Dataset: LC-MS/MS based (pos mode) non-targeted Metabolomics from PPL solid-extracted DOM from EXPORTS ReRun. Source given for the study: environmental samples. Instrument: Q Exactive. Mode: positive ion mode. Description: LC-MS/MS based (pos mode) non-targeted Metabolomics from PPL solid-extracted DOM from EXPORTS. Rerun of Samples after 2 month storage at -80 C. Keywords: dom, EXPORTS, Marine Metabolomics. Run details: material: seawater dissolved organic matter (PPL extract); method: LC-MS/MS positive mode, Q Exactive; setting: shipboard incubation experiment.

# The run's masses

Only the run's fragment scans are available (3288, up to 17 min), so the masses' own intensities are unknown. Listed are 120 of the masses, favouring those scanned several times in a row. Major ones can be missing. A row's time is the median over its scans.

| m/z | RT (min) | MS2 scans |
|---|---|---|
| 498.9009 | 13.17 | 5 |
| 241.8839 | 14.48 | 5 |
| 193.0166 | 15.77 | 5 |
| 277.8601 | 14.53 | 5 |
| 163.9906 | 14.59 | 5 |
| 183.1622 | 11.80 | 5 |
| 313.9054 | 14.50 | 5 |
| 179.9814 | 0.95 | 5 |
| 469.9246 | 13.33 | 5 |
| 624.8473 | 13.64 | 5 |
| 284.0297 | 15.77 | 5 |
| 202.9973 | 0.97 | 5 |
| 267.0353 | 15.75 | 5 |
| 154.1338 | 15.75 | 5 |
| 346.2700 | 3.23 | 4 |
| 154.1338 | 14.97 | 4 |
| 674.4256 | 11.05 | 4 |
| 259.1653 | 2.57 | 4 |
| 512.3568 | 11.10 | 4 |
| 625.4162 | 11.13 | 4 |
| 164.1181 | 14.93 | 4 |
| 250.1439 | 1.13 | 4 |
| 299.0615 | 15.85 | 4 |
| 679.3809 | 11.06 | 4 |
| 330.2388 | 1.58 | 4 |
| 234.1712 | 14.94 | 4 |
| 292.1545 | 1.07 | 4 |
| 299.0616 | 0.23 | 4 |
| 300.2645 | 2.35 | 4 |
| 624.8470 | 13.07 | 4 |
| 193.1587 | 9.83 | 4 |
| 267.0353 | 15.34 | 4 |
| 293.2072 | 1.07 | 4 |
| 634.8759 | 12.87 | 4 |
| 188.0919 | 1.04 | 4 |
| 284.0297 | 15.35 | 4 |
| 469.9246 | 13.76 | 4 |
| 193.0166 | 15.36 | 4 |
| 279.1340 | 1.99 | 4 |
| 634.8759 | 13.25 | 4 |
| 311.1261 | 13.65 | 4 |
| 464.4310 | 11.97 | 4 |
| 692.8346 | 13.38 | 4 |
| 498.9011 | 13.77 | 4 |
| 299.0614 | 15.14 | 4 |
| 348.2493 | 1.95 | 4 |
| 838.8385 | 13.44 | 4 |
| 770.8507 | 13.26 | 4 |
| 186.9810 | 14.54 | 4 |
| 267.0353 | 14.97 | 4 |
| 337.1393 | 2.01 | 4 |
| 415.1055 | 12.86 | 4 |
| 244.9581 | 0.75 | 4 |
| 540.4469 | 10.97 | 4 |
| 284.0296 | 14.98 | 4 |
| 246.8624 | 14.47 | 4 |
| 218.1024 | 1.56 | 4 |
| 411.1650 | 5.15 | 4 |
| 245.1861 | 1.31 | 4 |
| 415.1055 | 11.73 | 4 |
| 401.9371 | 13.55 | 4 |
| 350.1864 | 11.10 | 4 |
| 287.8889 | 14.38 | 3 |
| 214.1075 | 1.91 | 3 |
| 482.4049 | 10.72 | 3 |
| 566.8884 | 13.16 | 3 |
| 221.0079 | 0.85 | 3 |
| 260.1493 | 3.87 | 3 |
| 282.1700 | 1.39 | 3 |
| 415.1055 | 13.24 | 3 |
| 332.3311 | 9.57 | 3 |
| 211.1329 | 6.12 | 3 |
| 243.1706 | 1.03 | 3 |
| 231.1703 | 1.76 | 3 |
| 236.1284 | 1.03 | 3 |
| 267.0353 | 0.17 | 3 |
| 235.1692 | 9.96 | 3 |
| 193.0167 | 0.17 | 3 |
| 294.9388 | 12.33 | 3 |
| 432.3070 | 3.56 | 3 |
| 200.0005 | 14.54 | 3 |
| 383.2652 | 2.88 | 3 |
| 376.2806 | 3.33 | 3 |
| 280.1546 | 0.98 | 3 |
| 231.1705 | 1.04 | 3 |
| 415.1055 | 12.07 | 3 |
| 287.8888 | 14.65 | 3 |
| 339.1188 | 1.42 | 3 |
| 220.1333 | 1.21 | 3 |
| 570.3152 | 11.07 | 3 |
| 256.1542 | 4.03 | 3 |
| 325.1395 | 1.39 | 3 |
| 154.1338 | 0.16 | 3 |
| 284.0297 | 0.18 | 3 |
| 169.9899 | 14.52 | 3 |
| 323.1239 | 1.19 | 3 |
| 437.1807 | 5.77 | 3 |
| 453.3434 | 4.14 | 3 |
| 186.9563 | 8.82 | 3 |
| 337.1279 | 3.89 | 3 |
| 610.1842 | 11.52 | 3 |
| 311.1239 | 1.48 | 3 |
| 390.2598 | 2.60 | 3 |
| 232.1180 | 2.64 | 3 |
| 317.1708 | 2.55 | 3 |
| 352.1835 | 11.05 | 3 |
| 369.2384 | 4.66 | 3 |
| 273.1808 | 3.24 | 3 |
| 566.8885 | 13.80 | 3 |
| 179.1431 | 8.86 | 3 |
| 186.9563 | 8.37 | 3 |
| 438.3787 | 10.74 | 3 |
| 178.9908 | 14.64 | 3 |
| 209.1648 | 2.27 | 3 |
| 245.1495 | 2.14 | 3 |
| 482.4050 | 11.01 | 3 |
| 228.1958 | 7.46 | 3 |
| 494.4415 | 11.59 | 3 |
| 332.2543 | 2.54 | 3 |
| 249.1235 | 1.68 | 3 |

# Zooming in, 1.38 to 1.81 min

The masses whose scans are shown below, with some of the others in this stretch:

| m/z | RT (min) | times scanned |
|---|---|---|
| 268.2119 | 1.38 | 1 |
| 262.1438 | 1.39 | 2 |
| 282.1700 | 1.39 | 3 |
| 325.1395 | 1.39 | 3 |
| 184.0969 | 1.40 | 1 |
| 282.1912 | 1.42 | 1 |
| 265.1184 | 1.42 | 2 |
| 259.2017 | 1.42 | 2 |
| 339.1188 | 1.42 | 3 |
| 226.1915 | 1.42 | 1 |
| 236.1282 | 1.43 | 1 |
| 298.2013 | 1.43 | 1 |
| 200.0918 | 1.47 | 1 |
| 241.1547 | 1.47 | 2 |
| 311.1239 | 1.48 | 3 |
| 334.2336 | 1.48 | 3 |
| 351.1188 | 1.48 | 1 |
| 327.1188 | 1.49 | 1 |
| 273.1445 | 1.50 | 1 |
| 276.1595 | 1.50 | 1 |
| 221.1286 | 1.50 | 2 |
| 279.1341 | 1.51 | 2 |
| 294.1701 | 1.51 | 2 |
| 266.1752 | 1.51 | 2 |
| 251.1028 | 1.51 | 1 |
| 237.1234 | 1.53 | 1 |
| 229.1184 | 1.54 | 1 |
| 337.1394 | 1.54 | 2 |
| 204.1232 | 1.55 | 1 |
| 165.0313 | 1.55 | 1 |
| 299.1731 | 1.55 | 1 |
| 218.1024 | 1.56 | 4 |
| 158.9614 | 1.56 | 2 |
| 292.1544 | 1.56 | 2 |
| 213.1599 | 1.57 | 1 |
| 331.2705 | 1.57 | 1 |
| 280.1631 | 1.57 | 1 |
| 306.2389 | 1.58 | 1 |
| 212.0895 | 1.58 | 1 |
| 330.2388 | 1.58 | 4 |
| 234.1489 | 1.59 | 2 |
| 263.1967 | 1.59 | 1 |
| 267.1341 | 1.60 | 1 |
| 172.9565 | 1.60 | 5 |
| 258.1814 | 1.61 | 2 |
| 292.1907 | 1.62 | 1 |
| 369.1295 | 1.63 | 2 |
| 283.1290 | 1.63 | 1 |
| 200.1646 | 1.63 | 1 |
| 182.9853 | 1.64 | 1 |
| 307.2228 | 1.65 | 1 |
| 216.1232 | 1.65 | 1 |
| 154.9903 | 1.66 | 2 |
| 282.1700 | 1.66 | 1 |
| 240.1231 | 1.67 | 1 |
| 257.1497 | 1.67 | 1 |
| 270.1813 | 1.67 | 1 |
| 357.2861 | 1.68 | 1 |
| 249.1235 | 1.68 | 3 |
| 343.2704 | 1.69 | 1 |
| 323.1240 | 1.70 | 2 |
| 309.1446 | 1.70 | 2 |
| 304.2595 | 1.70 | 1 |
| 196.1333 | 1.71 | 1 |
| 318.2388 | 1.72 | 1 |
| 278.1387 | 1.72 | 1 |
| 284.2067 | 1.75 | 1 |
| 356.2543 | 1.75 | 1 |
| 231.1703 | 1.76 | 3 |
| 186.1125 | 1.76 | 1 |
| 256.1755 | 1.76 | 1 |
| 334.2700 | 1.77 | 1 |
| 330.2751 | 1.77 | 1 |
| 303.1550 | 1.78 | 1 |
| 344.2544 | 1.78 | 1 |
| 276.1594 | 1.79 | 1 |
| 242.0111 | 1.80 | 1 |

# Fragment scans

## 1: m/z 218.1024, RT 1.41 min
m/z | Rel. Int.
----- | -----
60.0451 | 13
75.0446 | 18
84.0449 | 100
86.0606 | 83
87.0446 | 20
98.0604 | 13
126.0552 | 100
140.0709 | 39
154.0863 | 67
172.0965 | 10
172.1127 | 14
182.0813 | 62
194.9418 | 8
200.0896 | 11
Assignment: Fragment formulas: 154.0863 C8H12NO2+, 126.0552 C6H8NO2+, 86.0606 C4H8NO+, 84.0449 C4H6NO+. Composition C9H16NO5+; not identified further. Estimated probability 0.99.
Ranked candidates for C9H17NO6 [M+H-H2O]+: COCC1OC(O)C(NC(C)=O)C(O)C1O (0.16); COC1C(CO)OC(O)C(NC(C)=O)C1O (0.05); COC1C(O)C(CO)OC(O)C1NC(C)=O (0.03); other (0.76)

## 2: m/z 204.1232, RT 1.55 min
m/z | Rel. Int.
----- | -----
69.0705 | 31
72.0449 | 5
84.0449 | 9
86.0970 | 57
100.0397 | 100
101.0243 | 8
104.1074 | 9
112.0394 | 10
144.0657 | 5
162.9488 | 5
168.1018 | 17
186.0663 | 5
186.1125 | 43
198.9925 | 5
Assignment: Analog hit: 2-(3-carboxypropanoylamino)-3-methylpentanoic acid | CCC(C)C(NC(=O)CCC(=O)O)C(=O)O | [M+H]+ | delta -27.9949 | -CO. Formula C9H17NO4, [M+H]+. The scaffold is a hypothesis.

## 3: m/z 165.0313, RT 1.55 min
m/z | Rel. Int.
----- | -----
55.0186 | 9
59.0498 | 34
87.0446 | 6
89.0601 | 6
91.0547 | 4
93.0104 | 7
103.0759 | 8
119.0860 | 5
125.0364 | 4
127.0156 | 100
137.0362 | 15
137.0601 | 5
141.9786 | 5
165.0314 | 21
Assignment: Precursor loses CO to 137.0362. Fragments with one fitting formula: 89.0601 C4H9O2+, 87.0446 C4H7O2+.

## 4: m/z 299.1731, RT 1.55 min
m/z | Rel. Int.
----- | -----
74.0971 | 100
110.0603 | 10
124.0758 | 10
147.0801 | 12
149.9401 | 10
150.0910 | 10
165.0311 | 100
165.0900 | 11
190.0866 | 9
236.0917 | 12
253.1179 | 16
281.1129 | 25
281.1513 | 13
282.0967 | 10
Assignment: Fragments with one fitting formula: 124.0758 C7H10NO+, 110.0603 C6H8NO+, 74.0971 C4H12N+.

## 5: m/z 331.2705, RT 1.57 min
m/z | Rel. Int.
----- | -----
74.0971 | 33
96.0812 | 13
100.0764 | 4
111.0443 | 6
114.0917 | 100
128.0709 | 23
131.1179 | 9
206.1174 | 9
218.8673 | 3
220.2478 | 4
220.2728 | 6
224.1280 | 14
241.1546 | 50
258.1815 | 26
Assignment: Ion formula probably C16H35N4O3+. This ion alone may not settle the call. Estimated probability 0.73.

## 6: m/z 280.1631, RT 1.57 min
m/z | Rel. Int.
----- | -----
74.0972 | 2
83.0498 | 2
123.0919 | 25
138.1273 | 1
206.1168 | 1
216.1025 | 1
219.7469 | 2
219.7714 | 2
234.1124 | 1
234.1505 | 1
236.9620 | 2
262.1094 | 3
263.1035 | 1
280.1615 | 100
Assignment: Fragments with one fitting formula: 123.0919 C7H11N2+, 83.0498 C5H7O+.

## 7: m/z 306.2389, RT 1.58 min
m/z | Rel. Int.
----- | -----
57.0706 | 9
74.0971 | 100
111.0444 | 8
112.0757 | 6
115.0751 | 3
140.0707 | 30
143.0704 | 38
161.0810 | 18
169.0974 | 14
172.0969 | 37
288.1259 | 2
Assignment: Fragments with one fitting formula: 161.0810 C7H13O4+, 112.0757 C6H10NO+, 74.0971 C4H12N+. Candidate ion formulas, none certain: C14H32N3O4+, score 0.42.

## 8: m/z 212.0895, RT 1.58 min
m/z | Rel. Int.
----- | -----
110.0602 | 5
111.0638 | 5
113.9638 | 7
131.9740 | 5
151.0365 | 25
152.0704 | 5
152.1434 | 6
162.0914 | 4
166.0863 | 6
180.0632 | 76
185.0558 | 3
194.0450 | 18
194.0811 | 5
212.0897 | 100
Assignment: Precursor loses CH4O to 180.0632. C8H15NNaO4+; most likely C8H15NO4 as [M+Na]+. No structure assigned. This ion alone may not settle the call. Estimated probability 0.87.

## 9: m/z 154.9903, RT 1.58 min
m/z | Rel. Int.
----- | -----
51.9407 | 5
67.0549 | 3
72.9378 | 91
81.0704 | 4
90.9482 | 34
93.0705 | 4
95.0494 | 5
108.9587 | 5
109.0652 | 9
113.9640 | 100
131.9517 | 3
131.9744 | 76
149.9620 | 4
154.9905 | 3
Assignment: Reads as inorganic or metal-containing ion. Estimated probability 0.80.

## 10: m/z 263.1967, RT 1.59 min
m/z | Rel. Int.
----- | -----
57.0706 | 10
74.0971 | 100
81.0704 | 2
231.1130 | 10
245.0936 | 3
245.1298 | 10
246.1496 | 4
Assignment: Ion formula probably C12H27N2O4+. This ion alone may not settle the call. Estimated probability 0.89.

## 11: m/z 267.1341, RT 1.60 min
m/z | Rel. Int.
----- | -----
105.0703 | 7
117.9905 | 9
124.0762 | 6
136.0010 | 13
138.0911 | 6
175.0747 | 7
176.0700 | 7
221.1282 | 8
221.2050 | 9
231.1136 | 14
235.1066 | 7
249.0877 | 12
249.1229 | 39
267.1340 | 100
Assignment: Precursor loses 2 H2O to 231.1136, CH2O2 to 221.1282, C5H7NO3 to 138.0911. Ion formula probably C13H19N2O4+.

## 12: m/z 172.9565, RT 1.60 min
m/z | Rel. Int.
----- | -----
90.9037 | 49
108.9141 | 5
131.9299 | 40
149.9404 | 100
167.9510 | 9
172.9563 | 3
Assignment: Reads as inorganic or metal-containing ion. Estimated probability 0.80.

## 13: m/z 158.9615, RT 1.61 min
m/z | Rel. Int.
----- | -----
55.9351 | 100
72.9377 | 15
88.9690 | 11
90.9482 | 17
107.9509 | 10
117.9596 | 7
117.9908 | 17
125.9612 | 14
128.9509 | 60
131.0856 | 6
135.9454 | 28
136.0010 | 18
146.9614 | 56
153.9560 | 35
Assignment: Reads as salt cluster ion. Estimated probability 0.80.

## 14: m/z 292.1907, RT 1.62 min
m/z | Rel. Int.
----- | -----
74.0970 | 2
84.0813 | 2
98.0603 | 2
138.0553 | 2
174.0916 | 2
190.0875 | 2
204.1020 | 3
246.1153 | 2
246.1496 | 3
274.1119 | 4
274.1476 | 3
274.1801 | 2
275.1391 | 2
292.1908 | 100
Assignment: Precursor loses H2O to 274.1801, C2H6O to 246.1496. Assigned product ions: 246.1496 C15H20NO2+, 204.1020 C12H14NO2+, 74.0970 C4H12N+. Ion formula probably C17H26NO3+. Estimated probability 0.71.

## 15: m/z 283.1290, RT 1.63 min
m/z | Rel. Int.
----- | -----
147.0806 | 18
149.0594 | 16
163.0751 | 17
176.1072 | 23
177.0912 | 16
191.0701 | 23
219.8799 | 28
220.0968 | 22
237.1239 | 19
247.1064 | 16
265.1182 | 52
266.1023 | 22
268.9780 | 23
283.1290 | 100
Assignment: Precursor loses NH3 to 266.1023, H2O to 265.1182, CH2O2 to 237.1239. Ion formula probably C13H19N2O5+. Estimated probability 0.84.

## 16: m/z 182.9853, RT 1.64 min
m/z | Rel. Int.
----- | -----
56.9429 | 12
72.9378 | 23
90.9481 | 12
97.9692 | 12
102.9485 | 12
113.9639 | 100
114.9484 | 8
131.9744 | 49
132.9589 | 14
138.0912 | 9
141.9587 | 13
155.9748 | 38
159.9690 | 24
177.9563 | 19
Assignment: Reads as inorganic or metal-containing ion. Estimated probability 0.80.

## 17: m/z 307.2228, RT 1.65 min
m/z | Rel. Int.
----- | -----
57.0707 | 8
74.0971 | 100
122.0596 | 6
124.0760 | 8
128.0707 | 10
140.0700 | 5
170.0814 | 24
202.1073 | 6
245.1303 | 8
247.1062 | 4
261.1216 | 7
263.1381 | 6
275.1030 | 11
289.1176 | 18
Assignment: Fragments with one fitting formula: 74.0971 C4H12N+.

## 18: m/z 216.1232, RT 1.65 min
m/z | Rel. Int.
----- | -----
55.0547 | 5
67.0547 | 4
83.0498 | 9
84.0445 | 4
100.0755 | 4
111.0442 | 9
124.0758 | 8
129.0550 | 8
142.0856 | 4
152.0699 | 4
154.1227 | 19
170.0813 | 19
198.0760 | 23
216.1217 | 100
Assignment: Precursor loses C2H6O to 170.0813. Fragments with one fitting formula: 170.0813 C8H12NO3+, 154.1227 C9H16NO+, 129.0550 C6H9O3+, 111.0442 C6H7O2+, 83.0498 C5H7O+.

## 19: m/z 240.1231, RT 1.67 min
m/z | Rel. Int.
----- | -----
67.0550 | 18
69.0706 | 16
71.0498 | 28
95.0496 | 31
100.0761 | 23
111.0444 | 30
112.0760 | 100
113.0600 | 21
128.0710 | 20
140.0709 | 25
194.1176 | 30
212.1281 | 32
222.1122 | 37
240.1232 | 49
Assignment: Composition C12H18NO4+; not identified further. Estimated probability 1.00.

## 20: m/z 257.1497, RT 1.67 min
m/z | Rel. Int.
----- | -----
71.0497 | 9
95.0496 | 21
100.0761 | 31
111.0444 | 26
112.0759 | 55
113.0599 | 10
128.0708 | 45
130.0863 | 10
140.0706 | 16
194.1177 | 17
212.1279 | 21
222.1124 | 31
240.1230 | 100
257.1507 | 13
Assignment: Composition C12H21N2O4+; not identified further. Estimated probability 0.99.

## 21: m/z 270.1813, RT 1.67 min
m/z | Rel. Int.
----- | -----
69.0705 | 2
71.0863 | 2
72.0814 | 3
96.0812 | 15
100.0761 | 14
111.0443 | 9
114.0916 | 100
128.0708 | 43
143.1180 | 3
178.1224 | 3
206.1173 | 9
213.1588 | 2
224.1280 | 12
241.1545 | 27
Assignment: Composition C13H24N3O3+; not identified further. This ion alone may not settle the call. Estimated probability 0.91.

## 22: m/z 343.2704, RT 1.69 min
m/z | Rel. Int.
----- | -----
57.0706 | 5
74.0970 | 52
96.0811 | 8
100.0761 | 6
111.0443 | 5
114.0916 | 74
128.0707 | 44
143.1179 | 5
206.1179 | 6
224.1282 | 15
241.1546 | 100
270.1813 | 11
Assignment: Fragments with one fitting formula: 128.0707 C6H10NO2+, 114.0916 C6H12NO+, 100.0761 C5H10NO+, 96.0811 C6H10N+, 74.0970 C4H12N+. Candidate ion formulas, none certain: C17H35N4O3+, score 0.80. Top candidate: [M+H]+ of C17H34N4O3.

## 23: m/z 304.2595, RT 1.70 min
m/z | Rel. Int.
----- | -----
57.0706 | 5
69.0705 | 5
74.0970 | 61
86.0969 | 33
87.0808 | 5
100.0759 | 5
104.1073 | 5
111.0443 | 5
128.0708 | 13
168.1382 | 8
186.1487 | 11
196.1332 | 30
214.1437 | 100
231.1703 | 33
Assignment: Ion formula probably C15H34N3O3+. This scan alone may not settle the call. Estimated probability 0.84.

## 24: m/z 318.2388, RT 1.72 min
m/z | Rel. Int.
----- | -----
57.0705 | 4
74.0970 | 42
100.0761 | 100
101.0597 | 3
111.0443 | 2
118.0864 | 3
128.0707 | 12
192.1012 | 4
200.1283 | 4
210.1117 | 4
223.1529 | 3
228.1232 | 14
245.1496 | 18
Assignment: C15H32N3O4+; most likely C15H28N2O4 as [M+NH4]+. No structure assigned. This scan alone may not settle the call. Estimated probability 0.80.

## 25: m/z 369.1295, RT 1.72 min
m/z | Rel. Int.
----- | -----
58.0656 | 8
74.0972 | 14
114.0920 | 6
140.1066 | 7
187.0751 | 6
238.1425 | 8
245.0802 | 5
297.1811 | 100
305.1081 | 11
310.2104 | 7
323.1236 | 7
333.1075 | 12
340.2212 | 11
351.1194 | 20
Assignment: Precursor loses H2O to 351.1194. Ion formula probably C16H21N2O8+. This ion alone may not settle the call. Some main peaks are unassigned, so the spectrum may be mixed.

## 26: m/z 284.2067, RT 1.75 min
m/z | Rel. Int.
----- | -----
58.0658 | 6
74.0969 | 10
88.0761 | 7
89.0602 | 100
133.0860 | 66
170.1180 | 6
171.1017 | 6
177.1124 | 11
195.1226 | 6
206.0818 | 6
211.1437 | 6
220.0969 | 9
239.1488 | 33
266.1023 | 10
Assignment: Precursor loses C2H7N to 239.1488. Peaks explained: 239.1488 C10H23O6+, 133.0860 C6H13O3+, 89.0602 C4H9O2+. C12H30NO6+; most likely C12H26O6 as [M+NH4]+. No structure assigned. Estimated probability 0.80.

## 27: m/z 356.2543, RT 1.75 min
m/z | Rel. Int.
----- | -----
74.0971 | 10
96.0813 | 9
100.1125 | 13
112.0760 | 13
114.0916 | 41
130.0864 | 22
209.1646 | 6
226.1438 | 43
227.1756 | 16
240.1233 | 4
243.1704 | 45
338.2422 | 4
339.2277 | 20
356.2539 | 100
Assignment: Fragment formulas: 243.1704 C12H23N2O3+, 226.1438 C12H20NO3+, 114.0916 C6H12NO+. Composition C18H34N3O4+; not identified further. Estimated probability 0.99.

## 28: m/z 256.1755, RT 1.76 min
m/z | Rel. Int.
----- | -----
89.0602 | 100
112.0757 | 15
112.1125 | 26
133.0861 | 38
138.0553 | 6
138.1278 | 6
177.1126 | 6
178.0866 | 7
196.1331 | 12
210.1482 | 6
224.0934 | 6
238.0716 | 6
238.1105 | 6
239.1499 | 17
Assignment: Fragments: 239.1499 C10H23O6+, 177.1126 C8H17O4+, 133.0861 C6H13O3+, 89.0602 C4H9O2+. Composition C10H26NO6+; not identified further. Estimated probability 1.00. Class: Organooxygen compounds.

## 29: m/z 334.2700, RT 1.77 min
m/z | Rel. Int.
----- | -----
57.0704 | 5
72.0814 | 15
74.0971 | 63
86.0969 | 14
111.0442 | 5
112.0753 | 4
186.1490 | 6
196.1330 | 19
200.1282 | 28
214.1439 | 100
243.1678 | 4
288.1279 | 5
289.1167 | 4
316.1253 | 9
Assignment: Fragments with one fitting formula: 111.0442 C6H7O2+, 86.0969 C5H12N+, 74.0971 C4H12N+, 72.0814 C4H10N+. Candidate ion formulas, none certain: C16H36N3O4+, score 0.12.

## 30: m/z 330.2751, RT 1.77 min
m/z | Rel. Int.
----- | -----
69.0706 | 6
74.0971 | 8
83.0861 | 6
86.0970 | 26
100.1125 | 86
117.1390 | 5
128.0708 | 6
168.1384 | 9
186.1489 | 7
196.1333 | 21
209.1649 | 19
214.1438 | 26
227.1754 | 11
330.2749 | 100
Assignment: C17H36N3O3+; most likely C17H35N3O3 as [M+H]+. No structure assigned. Estimated probability 0.86.

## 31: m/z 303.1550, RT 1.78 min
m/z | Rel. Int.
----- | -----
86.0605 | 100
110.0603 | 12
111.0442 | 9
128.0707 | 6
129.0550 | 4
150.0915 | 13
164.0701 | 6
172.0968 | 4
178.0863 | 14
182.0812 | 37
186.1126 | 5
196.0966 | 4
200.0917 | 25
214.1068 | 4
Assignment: C13H23N2O6+; most likely C13H22N2O6 as [M+H]+. No structure assigned. Estimated probability 0.96. Class: Carboxylic acids and derivatives.
Ranked candidates for C13H22N2O6 [M+H]+: CC(NC(=O)CCCCC(=O)NCCCC(=O)O)C(=O)O (in silico) (0.16); other (0.84)

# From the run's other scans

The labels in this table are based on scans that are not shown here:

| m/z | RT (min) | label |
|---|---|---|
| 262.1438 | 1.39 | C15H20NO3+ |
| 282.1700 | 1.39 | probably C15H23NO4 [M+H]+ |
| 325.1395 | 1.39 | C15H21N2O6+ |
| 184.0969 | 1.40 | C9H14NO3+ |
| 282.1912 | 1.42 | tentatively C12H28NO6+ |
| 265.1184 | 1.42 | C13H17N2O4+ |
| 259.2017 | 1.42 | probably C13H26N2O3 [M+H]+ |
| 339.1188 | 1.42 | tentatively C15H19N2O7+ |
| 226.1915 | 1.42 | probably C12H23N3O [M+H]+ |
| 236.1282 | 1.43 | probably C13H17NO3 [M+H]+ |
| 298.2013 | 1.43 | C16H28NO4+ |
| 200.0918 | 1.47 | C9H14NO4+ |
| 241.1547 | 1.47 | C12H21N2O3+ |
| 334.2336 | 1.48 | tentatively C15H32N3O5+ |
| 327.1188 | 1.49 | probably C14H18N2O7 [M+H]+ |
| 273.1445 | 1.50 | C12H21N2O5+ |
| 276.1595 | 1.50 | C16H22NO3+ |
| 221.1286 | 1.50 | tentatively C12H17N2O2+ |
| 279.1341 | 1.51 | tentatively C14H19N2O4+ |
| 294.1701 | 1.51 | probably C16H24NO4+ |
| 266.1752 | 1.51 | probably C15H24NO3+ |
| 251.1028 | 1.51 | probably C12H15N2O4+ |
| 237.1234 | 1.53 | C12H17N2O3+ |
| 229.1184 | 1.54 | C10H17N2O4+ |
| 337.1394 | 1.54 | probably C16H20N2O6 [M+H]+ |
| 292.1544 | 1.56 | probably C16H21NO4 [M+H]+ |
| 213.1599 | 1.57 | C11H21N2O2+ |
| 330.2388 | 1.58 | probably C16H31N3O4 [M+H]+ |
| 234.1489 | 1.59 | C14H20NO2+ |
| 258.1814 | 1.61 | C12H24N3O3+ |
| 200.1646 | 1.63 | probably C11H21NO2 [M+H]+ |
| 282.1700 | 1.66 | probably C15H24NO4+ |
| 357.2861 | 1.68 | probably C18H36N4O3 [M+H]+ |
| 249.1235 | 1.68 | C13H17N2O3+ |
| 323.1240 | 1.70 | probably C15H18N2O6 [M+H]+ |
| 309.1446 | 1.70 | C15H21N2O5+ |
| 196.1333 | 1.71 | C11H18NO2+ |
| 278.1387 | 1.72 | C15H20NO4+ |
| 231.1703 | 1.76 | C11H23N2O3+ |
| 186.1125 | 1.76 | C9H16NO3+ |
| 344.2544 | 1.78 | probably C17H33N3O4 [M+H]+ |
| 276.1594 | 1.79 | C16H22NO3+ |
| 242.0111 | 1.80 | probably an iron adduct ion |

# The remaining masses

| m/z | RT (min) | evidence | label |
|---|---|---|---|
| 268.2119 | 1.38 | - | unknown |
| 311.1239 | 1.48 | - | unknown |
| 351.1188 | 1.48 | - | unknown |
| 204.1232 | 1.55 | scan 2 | probably C9H17NO4 [M+H]+ |
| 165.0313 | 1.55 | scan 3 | unknown |
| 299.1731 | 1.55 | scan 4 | unknown |
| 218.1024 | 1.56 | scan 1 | C9H16NO5+ |
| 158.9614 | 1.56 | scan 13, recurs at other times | probably a salt cluster ion (perhaps background, or a peak's tail) |
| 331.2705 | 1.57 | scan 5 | tentatively C16H35N4O3+ |
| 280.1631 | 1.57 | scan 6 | unknown |
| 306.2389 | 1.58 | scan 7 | unknown |
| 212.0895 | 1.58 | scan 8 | probably C8H15NO4 [M+Na]+ |
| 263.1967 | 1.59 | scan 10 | tentatively C12H27N2O4+ |
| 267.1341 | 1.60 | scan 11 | tentatively C13H19N2O4+ |
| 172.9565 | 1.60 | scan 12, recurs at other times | probably an inorganic or metal-containing ion (perhaps background, or a peak's tail) |
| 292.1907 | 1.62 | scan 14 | tentatively C17H26NO3+ |
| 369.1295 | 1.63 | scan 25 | tentatively C16H21N2O8+ (the spectrum may be mixed) |
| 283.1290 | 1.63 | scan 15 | tentatively C13H19N2O5+ |
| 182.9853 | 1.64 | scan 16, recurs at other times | probably an inorganic or metal-containing ion (perhaps background, or a peak's tail) |
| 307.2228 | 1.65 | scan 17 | unknown |
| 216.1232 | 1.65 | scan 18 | unknown |
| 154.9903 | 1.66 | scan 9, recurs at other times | probably an inorganic or metal-containing ion (perhaps background, or a peak's tail) |
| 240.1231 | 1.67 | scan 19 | C12H18NO4+ |
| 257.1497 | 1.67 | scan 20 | C12H21N2O4+ |
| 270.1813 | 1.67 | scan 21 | probably C13H24N3O3+ |
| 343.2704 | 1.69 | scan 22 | unknown |
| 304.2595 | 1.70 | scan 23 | tentatively C15H34N3O3+ |
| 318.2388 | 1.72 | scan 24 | probably C15H28N2O4 [M+NH4]+ |
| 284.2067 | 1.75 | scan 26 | probably C12H26O6 [M+NH4]+, in a PEG-type series, so probably a contaminant |
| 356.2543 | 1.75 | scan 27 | C18H34N3O4+ |
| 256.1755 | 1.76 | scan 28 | C10H26NO6+ |
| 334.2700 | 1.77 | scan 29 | unknown |
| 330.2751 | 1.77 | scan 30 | probably C17H35N3O3 [M+H]+ |
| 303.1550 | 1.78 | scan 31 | probably C13H22N2O6 [M+H]+ |